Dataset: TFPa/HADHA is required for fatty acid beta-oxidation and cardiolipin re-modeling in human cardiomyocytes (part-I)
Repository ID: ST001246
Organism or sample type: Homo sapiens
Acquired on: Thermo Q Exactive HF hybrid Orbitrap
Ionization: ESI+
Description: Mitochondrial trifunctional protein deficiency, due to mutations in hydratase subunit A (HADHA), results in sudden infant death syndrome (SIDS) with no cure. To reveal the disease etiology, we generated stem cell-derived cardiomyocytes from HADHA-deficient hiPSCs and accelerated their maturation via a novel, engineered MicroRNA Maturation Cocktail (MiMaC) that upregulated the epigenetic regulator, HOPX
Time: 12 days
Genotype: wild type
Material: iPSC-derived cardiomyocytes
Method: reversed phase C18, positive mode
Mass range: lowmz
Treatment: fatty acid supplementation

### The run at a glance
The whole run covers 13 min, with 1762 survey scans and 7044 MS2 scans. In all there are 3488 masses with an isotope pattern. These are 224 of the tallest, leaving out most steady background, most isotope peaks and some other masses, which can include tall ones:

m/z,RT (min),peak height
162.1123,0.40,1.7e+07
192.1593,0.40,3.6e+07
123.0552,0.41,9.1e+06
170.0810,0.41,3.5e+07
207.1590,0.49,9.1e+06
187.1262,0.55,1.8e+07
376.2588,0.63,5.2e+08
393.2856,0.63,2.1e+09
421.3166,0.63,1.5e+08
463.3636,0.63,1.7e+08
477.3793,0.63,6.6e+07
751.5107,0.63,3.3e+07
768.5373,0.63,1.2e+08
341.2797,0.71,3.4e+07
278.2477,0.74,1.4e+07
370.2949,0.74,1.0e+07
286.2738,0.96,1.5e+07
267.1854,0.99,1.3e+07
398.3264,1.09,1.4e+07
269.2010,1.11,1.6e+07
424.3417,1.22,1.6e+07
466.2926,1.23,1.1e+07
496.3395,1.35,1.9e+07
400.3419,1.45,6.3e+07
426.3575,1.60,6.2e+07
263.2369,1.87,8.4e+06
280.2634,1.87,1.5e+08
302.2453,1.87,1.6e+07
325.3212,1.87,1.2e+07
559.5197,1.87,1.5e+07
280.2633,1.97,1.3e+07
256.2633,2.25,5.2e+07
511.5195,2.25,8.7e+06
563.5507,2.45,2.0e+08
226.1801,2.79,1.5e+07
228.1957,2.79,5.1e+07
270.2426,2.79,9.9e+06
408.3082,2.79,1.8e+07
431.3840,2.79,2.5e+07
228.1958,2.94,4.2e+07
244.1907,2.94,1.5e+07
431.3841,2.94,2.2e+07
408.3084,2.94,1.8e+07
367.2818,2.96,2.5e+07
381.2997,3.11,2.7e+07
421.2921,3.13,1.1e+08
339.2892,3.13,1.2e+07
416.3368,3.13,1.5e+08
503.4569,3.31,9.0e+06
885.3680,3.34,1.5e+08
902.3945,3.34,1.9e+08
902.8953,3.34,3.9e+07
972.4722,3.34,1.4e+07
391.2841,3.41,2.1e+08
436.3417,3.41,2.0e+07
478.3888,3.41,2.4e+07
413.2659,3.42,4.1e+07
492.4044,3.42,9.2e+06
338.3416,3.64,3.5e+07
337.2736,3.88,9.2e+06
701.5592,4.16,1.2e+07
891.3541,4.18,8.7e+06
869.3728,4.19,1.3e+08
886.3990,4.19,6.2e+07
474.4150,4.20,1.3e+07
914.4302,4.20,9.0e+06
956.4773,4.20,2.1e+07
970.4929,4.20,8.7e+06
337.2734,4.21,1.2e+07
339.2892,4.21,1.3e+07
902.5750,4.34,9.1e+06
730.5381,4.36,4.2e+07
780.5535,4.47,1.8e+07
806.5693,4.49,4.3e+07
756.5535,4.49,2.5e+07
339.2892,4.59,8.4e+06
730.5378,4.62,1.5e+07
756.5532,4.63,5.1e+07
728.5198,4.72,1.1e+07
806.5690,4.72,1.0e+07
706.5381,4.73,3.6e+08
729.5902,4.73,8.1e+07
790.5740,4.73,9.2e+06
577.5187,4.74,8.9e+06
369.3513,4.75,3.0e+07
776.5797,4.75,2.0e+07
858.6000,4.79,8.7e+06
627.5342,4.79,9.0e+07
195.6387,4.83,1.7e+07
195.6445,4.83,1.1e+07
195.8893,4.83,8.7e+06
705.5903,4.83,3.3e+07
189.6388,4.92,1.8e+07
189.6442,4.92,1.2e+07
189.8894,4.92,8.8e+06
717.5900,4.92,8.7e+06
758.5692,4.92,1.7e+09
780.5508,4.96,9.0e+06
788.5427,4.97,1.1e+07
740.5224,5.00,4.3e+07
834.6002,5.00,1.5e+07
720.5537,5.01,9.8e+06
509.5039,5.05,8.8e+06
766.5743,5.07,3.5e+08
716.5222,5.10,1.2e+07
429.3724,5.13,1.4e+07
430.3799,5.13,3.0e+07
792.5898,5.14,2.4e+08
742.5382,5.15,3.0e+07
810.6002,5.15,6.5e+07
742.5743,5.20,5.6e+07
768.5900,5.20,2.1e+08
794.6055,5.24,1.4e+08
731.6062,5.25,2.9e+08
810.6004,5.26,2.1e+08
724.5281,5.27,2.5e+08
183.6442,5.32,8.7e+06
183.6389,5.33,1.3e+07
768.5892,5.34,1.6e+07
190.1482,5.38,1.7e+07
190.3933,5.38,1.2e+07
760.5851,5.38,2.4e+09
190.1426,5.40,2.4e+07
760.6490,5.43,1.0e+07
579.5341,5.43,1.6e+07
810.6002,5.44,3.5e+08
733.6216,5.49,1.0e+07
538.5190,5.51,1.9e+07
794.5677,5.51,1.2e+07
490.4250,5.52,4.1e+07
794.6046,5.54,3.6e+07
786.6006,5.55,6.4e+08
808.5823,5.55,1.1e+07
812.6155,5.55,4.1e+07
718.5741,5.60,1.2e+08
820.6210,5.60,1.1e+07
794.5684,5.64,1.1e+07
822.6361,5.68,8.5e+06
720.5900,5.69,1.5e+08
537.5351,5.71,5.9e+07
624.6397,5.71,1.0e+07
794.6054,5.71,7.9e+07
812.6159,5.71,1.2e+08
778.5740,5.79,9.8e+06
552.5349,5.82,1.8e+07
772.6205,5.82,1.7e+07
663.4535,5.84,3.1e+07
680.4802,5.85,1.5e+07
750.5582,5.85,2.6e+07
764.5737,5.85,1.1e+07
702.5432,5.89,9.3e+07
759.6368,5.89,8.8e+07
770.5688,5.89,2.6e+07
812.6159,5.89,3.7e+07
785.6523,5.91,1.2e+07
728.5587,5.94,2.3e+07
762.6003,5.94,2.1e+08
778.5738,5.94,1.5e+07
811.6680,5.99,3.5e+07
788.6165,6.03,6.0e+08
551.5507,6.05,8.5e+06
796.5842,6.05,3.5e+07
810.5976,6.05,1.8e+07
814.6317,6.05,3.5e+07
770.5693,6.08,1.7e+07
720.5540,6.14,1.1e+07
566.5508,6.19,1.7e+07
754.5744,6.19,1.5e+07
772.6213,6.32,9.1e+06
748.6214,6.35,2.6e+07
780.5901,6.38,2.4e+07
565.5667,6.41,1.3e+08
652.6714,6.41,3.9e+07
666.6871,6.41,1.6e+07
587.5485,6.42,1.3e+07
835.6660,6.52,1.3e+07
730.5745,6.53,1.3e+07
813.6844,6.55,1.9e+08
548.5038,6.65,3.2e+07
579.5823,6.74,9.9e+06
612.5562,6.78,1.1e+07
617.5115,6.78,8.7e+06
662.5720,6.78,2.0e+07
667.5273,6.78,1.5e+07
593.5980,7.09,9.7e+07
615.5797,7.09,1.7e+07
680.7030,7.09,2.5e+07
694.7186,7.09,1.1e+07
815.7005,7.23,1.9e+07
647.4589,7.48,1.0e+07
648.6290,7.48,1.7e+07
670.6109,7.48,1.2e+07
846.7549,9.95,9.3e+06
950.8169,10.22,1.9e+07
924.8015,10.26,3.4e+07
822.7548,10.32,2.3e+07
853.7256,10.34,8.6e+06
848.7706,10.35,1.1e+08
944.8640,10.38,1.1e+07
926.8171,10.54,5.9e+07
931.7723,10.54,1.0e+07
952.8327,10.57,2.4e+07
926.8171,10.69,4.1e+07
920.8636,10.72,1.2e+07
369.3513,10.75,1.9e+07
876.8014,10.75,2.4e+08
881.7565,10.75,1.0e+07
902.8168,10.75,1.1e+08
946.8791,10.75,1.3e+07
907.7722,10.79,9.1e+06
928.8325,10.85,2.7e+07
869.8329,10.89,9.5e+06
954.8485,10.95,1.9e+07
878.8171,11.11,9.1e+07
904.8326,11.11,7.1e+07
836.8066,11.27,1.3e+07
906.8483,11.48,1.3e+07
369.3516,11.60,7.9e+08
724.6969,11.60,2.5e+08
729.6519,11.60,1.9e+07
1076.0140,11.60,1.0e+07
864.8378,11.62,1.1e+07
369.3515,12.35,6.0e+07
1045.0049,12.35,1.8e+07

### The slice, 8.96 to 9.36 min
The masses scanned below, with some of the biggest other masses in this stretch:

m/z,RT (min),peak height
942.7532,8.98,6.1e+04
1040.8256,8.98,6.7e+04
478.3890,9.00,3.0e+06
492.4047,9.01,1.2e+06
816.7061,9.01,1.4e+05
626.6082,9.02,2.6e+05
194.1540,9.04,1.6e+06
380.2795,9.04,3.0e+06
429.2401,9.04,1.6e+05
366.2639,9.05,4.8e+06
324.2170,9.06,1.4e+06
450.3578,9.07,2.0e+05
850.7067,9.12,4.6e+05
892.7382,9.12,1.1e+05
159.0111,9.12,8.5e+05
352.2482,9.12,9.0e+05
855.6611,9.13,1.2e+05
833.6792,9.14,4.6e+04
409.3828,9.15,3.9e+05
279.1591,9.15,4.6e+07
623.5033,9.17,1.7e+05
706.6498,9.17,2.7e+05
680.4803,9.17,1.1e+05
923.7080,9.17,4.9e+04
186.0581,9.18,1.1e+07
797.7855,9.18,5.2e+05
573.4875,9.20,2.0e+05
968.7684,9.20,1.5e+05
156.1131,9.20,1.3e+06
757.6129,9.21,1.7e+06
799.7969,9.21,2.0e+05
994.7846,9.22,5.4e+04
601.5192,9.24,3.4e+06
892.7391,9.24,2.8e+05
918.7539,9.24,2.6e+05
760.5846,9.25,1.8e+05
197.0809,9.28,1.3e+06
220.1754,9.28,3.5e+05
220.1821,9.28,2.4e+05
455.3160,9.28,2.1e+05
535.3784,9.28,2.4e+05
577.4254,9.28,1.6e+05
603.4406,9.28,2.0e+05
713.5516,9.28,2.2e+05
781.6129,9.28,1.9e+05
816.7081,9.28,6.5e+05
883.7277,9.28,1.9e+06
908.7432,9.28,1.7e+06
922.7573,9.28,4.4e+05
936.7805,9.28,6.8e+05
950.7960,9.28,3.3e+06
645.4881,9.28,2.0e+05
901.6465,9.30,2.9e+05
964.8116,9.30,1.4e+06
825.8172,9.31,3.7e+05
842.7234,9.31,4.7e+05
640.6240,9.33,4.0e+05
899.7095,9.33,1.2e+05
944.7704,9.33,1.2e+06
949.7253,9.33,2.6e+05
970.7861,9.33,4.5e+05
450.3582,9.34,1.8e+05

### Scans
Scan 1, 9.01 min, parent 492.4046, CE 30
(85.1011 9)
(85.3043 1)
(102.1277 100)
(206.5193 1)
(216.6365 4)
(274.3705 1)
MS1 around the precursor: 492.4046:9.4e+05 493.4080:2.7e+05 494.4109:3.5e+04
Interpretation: Tentative composition C30H54NO4+. (p = 0.69).
Peak assignments: 102.1277 C6H16N+; 85.1011 C6H13+

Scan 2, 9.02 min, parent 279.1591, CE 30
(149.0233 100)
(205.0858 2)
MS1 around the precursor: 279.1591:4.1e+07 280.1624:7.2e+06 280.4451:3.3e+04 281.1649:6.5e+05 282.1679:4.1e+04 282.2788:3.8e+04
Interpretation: Tentatively Dibutyl phthalate, CCCCOC(=O)c1ccccc1C(=O)OCCCC or a related isomer (C16H22O4, [M+H]+). (p = 0.61). Likely class: Benzene and substituted derivatives.
Ranked candidates for C16H22O4 [M+H]+: Dibutyl phthalate, CCCCOC(=O)c1ccccc1C(=O)OCCCC: 0.44; Diisobutyl phthalate, CC(C)COC(=O)c1ccccc1C(=O)OCC(C)C: 0.06; Octyl hydrogen phthalate, CCCCCCCCOC(=O)c1ccccc1C(=O)O: 0.05; other: 0.45
Peak assignments: 149.0233 C8H5O3+

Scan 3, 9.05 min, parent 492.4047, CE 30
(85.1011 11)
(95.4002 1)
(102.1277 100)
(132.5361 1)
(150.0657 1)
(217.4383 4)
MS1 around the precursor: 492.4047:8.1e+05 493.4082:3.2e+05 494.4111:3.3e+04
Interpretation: Tentative composition C30H54NO4+. (p = 0.72).
Peak assignments: 102.1277 C6H16N+; 85.1011 C6H13+

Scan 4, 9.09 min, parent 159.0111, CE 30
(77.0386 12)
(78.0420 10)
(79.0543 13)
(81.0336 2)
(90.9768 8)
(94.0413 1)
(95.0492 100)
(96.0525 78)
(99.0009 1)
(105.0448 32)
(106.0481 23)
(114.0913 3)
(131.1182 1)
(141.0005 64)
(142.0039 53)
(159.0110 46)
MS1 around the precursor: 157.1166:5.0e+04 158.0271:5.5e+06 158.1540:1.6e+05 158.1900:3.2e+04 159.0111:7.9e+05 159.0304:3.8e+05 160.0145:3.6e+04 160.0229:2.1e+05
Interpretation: Benzenesulfonic acid, O=S(=O)(O)c1ccccc1; C6H6O3S, [M+H]+. No standard was run.

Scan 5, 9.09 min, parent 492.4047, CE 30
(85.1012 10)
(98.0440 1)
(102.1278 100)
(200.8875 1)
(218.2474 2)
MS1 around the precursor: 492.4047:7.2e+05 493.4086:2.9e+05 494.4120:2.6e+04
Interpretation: Tentative composition C30H54NO4+. (p = 0.75).
Peak assignments: 102.1278 C6H16N+; 85.1012 C6H13+

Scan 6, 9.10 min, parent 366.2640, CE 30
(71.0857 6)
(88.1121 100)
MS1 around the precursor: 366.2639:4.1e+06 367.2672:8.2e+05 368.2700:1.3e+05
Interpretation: Tentative composition C21H36NO4+. (p = 0.74).
Peak assignments: 88.1121 C5H14N+; 71.0857 C5H11+

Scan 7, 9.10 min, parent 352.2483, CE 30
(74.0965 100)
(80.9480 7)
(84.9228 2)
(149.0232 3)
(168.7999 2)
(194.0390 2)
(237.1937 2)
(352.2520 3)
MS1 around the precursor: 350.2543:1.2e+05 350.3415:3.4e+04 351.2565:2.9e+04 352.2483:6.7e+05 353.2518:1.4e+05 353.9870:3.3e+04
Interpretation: Tentative composition C20H34NO4+. (p = 0.74).
Peak assignments: 352.2520 precursor; 74.0965 C4H12N+

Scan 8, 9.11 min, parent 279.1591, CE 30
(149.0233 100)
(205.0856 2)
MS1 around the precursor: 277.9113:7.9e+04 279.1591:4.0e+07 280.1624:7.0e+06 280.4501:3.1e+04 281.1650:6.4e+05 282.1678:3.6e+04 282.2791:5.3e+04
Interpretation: Tentatively Dibutyl phthalate, CCCCOC(=O)c1ccccc1C(=O)OCCCC or a related isomer (C16H22O4, [M+H]+). (p = 0.62). Likely class: Benzene and substituted derivatives.
Ranked candidates for C16H22O4 [M+H]+: Dibutyl phthalate, CCCCOC(=O)c1ccccc1C(=O)OCCCC: 0.44; Diisobutyl phthalate, CC(C)COC(=O)c1ccccc1C(=O)OCC(C)C: 0.06; Octyl hydrogen phthalate, CCCCCCCCOC(=O)c1ccccc1C(=O)O: 0.05; other: 0.45
Peak assignments: 149.0233 C8H5O3+

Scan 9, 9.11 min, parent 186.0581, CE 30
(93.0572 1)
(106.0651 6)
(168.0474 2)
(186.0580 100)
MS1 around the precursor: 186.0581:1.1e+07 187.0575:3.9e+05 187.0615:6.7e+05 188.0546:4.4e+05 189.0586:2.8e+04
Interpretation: Tentative composition C8H12NO2S+. This spectrum alone may not be enough to confirm it. (p = 0.82).
Peak assignments: 186.0580 precursor; 168.0474 C8H10NOS+ loss of H2O; 106.0651 C7H8N+ loss of CH4O2S; 93.0572 C6H7N+•

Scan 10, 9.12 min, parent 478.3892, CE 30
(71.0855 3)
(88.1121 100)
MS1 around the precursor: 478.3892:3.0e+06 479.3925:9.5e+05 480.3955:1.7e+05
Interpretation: Tentative composition C29H52NO4+. (p = 0.81).
Peak assignments: 88.1121 C5H14N+

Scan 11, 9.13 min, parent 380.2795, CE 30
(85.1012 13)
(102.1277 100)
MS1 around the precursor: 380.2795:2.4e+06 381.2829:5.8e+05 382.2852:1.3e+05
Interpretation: Tentative composition C22H38NO4+. (p = 0.74).
Peak assignments: 102.1277 C6H16N+; 85.1012 C6H13+

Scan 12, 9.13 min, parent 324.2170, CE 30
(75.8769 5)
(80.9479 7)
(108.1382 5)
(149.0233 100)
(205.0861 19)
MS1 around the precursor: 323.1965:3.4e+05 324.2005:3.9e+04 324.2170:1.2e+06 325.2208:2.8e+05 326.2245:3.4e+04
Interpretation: Likely formula C18H26O4 ([M+NH4]+, ion C18H30NO4+). (p = 0.98). Likely class: Benzene and substituted derivatives.
Ranked candidates for C18H26O4 [M+NH4]+: 1-O-butyl 2-O-hexyl benzene-1,2-dicarboxylate, CCCCCCOC(=O)c1ccccc1C(=O)OCCCC: 0.12; other: 0.88
Peak assignments: 149.0233 C8H5O3+

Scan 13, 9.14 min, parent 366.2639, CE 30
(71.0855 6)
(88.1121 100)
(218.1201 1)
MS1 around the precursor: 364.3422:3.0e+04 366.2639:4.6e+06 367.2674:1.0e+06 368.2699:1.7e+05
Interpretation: Tentative composition C21H36NO4+. (p = 0.90).
Peak assignments: 88.1121 C5H14N+; 71.0855 C5H11+

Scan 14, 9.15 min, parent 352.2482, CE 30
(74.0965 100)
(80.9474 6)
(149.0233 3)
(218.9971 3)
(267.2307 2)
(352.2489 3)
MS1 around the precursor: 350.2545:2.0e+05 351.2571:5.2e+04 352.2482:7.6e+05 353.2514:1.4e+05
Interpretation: Tentative composition C20H34NO4+. (p = 0.74).
Peak assignments: 352.2489 precursor; 74.0965 C4H12N+

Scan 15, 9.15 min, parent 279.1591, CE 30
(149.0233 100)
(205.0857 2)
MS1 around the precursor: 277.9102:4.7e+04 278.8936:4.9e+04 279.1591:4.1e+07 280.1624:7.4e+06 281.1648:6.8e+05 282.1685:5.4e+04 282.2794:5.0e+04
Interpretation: Tentatively Dibutyl phthalate, CCCCOC(=O)c1ccccc1C(=O)OCCCC or a related isomer (C16H22O4, [M+H]+). (p = 0.53). Likely class: Benzene and substituted derivatives.
Ranked candidates for C16H22O4 [M+H]+: Dibutyl phthalate, CCCCOC(=O)c1ccccc1C(=O)OCCCC: 0.44; Diisobutyl phthalate, CC(C)COC(=O)c1ccccc1C(=O)OCC(C)C: 0.05; Octyl hydrogen phthalate, CCCCCCCCOC(=O)c1ccccc1C(=O)O: 0.05; other: 0.46
Peak assignments: 149.0233 C8H5O3+

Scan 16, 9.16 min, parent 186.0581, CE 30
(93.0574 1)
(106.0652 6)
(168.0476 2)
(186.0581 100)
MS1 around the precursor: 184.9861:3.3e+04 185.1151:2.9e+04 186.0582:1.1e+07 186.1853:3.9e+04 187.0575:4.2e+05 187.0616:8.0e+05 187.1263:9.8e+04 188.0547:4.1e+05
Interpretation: Tentative composition C8H12NO2S+. This spectrum alone may not be enough to confirm it. (p = 0.82).
Peak assignments: 186.0581 precursor; 168.0476 C8H10NOS+ loss of H2O; 106.0652 C7H8N+ loss of CH4O2S; 93.0574 C6H7N+•

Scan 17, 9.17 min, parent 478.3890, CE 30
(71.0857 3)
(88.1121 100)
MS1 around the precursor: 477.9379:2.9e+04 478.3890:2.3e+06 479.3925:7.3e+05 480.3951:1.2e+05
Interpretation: Tentative composition C29H52NO4+. (p = 0.81).
Peak assignments: 88.1121 C5H14N+

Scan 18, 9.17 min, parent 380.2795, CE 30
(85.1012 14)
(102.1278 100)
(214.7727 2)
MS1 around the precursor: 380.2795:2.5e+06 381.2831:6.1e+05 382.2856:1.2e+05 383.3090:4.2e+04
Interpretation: Tentative composition C22H38NO4+. (p = 0.84).
Peak assignments: 102.1278 C6H16N+; 85.1012 C6H13+

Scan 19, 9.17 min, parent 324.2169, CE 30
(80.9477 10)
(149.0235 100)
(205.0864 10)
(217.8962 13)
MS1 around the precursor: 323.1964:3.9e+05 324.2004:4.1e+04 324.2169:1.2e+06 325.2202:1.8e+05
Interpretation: Likely formula C18H26O4 ([M+NH4]+, ion C18H30NO4+). (p = 0.97). Likely class: Benzene and substituted derivatives.
Ranked candidates for C18H26O4 [M+NH4]+: 1-O-butyl 2-O-hexyl benzene-1,2-dicarboxylate, CCCCCCOC(=O)c1ccccc1C(=O)OCCCC: 0.12; other: 0.88
Peak assignments: 149.0235 C8H5O3+

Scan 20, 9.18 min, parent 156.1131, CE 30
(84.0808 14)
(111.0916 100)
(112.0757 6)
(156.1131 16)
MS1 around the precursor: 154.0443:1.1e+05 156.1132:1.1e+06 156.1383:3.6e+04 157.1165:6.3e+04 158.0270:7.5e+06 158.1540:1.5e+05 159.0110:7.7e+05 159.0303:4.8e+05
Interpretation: Likely formula C7H13N3O ([M+H]+, ion C7H14N3O+). (p = 0.71). Likely class: Carboxylic acids and derivatives.
Peak assignments: 156.1131 precursor; 112.0757 C6H10NO+ loss of CH4N2; 111.0916 C6H11N2+ loss of CH3NO; 84.0808 C5H10N+ loss of C2H4N2O

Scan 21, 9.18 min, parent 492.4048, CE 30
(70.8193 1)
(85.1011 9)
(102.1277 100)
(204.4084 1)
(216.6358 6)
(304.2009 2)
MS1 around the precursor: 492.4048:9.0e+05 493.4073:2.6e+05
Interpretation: Tentative composition C30H54NO4+. (p = 0.68).
Peak assignments: 102.1277 C6H16N+; 85.1011 C6H13+

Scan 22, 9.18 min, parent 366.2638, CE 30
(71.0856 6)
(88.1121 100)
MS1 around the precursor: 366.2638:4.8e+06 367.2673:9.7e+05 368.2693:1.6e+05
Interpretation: Tentative composition C21H36NO4+. (p = 0.74).
Peak assignments: 88.1121 C5H14N+; 71.0856 C5H11+

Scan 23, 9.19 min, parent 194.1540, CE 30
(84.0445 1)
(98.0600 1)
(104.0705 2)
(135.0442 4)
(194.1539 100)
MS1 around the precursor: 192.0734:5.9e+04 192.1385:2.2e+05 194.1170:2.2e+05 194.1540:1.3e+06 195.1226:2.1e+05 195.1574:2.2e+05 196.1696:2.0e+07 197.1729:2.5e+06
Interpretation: Tentative composition C12H20NO+. This spectrum alone may not be enough to confirm it.

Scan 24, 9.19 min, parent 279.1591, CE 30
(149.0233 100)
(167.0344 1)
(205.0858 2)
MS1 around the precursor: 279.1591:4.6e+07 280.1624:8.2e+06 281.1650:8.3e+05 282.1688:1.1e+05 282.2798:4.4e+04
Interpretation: Likely formula C16H22O4 ([M+H]+, ion C16H23O4+). (p = 0.77). Likely class: Benzene and substituted derivatives.
Ranked candidates for C16H22O4 [M+H]+: Dibutyl phthalate, CCCCOC(=O)c1ccccc1C(=O)OCCCC: 0.44; Diisobutyl phthalate, CC(C)COC(=O)c1ccccc1C(=O)OCC(C)C: 0.09; Octyl hydrogen phthalate, CCCCCCCCOC(=O)c1ccccc1C(=O)O: 0.07; other: 0.40
Peak assignments: 149.0233 C8H5O3+

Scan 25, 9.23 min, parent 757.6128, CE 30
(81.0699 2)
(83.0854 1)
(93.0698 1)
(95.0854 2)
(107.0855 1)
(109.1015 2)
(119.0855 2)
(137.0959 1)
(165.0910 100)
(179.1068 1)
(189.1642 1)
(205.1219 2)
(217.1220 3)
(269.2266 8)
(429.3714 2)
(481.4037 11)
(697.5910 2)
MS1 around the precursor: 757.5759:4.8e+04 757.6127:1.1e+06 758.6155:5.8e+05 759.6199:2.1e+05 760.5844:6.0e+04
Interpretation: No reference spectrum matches. Tentative formulas, best first: C51H81O4+, score 0.84. Top candidate: [M+H]+ of C51H80O4. Under C51H81O4+: assigned product ions: 481.4037 C33H53O2+, 269.2266 C20H29+, 165.0910 C10H13O2+.

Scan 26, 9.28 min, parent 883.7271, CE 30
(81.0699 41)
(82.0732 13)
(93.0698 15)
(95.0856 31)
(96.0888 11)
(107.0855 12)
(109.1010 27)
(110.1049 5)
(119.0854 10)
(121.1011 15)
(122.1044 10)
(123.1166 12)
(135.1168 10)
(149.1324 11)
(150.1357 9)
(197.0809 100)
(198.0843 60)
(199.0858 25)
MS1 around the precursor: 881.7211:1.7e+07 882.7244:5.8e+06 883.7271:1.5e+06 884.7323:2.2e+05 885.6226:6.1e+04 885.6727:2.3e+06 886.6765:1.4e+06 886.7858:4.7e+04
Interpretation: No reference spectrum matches. Formula: undetermined. Fragments with one fitting formula: 149.1324 C11H17+, 135.1168 C10H15+, 123.1166 C9H15+, 121.1011 C9H13+, 119.0854 C9H11+, 109.1010 C8H13+, 107.0855 C8H11+, 95.0856 C7H11+, 93.0698 C7H9+, 81.0699 C6H9+.

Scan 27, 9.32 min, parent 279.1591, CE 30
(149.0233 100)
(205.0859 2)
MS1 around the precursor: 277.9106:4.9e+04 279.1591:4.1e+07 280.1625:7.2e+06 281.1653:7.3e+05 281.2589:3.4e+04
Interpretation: Tentatively Dibutyl phthalate, CCCCOC(=O)c1ccccc1C(=O)OCCCC or a related isomer (C16H22O4, [M+H]+). (p = 0.57). Likely class: Benzene and substituted derivatives.
Ranked candidates for C16H22O4 [M+H]+: Dibutyl phthalate, CCCCOC(=O)c1ccccc1C(=O)OCCCC: 0.44; Diisobutyl phthalate, CC(C)COC(=O)c1ccccc1C(=O)OCC(C)C: 0.06; Octyl hydrogen phthalate, CCCCCCCCOC(=O)c1ccccc1C(=O)O: 0.05; other: 0.45
Peak assignments: 149.0233 C8H5O3+

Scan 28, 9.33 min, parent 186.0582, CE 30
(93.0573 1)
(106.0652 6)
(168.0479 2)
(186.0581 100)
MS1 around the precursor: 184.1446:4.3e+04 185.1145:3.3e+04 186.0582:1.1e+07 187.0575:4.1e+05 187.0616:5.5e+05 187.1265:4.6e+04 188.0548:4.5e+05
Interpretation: Tentative composition C8H12NO2S+. This spectrum alone may not be enough to confirm it. (p = 0.81).
Peak assignments: 186.0581 precursor; 168.0479 C8H10NOS+ loss of H2O; 106.0652 C7H8N+ loss of CH4O2S; 93.0573 C6H7N+•

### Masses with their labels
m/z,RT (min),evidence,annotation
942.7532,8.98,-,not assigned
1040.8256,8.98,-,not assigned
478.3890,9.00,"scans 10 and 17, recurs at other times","tentatively C29H52NO4+ (perhaps background, or a peak's tail)"
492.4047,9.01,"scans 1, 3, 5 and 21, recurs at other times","tentatively C30H54NO4+ (perhaps background, or a peak's tail)"
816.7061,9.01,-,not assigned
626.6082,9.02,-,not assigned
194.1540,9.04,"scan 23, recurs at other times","tentatively C12H20NO+ (perhaps background, or a peak's tail)"
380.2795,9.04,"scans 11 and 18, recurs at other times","tentatively C22H38NO4+ (perhaps background, or a peak's tail)"
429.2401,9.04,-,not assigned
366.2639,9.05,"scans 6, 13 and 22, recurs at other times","tentatively C21H36NO4+ (perhaps background, or a peak's tail)"
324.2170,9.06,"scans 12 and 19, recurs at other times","probably C18H26O4 [M+NH4]+ (perhaps background, or a peak's tail)"
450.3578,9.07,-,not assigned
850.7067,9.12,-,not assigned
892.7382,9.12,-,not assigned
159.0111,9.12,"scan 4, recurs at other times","likely Benzenesulfonic acid, C6H6O3S [M+H]+, usually a lab contaminant (perhaps background, or a peak's tail)"
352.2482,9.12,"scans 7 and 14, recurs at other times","tentatively C20H34NO4+ (perhaps background, or a peak's tail)"
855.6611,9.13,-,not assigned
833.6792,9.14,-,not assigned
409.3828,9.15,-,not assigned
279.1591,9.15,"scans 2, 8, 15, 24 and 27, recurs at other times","tentatively Dibutyl phthalate or an isomer, C16H22O4 [M+H]+, usually a lab contaminant (perhaps background, or a peak's tail)"
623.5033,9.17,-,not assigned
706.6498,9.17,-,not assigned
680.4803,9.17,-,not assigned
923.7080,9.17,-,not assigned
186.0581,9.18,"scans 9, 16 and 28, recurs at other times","tentatively C8H12NO2S+ (perhaps background, or a peak's tail)"
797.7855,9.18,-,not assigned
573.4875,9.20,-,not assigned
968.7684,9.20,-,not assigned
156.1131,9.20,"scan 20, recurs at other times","probably C7H13N3O [M+H]+ (perhaps background, or a peak's tail)"
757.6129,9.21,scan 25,not assigned
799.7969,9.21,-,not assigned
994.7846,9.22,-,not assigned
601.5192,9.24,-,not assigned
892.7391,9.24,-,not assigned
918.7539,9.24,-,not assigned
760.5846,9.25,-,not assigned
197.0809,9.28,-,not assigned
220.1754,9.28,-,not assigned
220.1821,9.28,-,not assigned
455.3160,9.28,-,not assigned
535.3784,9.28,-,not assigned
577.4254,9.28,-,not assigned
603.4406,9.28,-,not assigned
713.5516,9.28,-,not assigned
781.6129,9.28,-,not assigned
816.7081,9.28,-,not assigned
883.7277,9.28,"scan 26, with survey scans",probably an isotope peak of 880.7181
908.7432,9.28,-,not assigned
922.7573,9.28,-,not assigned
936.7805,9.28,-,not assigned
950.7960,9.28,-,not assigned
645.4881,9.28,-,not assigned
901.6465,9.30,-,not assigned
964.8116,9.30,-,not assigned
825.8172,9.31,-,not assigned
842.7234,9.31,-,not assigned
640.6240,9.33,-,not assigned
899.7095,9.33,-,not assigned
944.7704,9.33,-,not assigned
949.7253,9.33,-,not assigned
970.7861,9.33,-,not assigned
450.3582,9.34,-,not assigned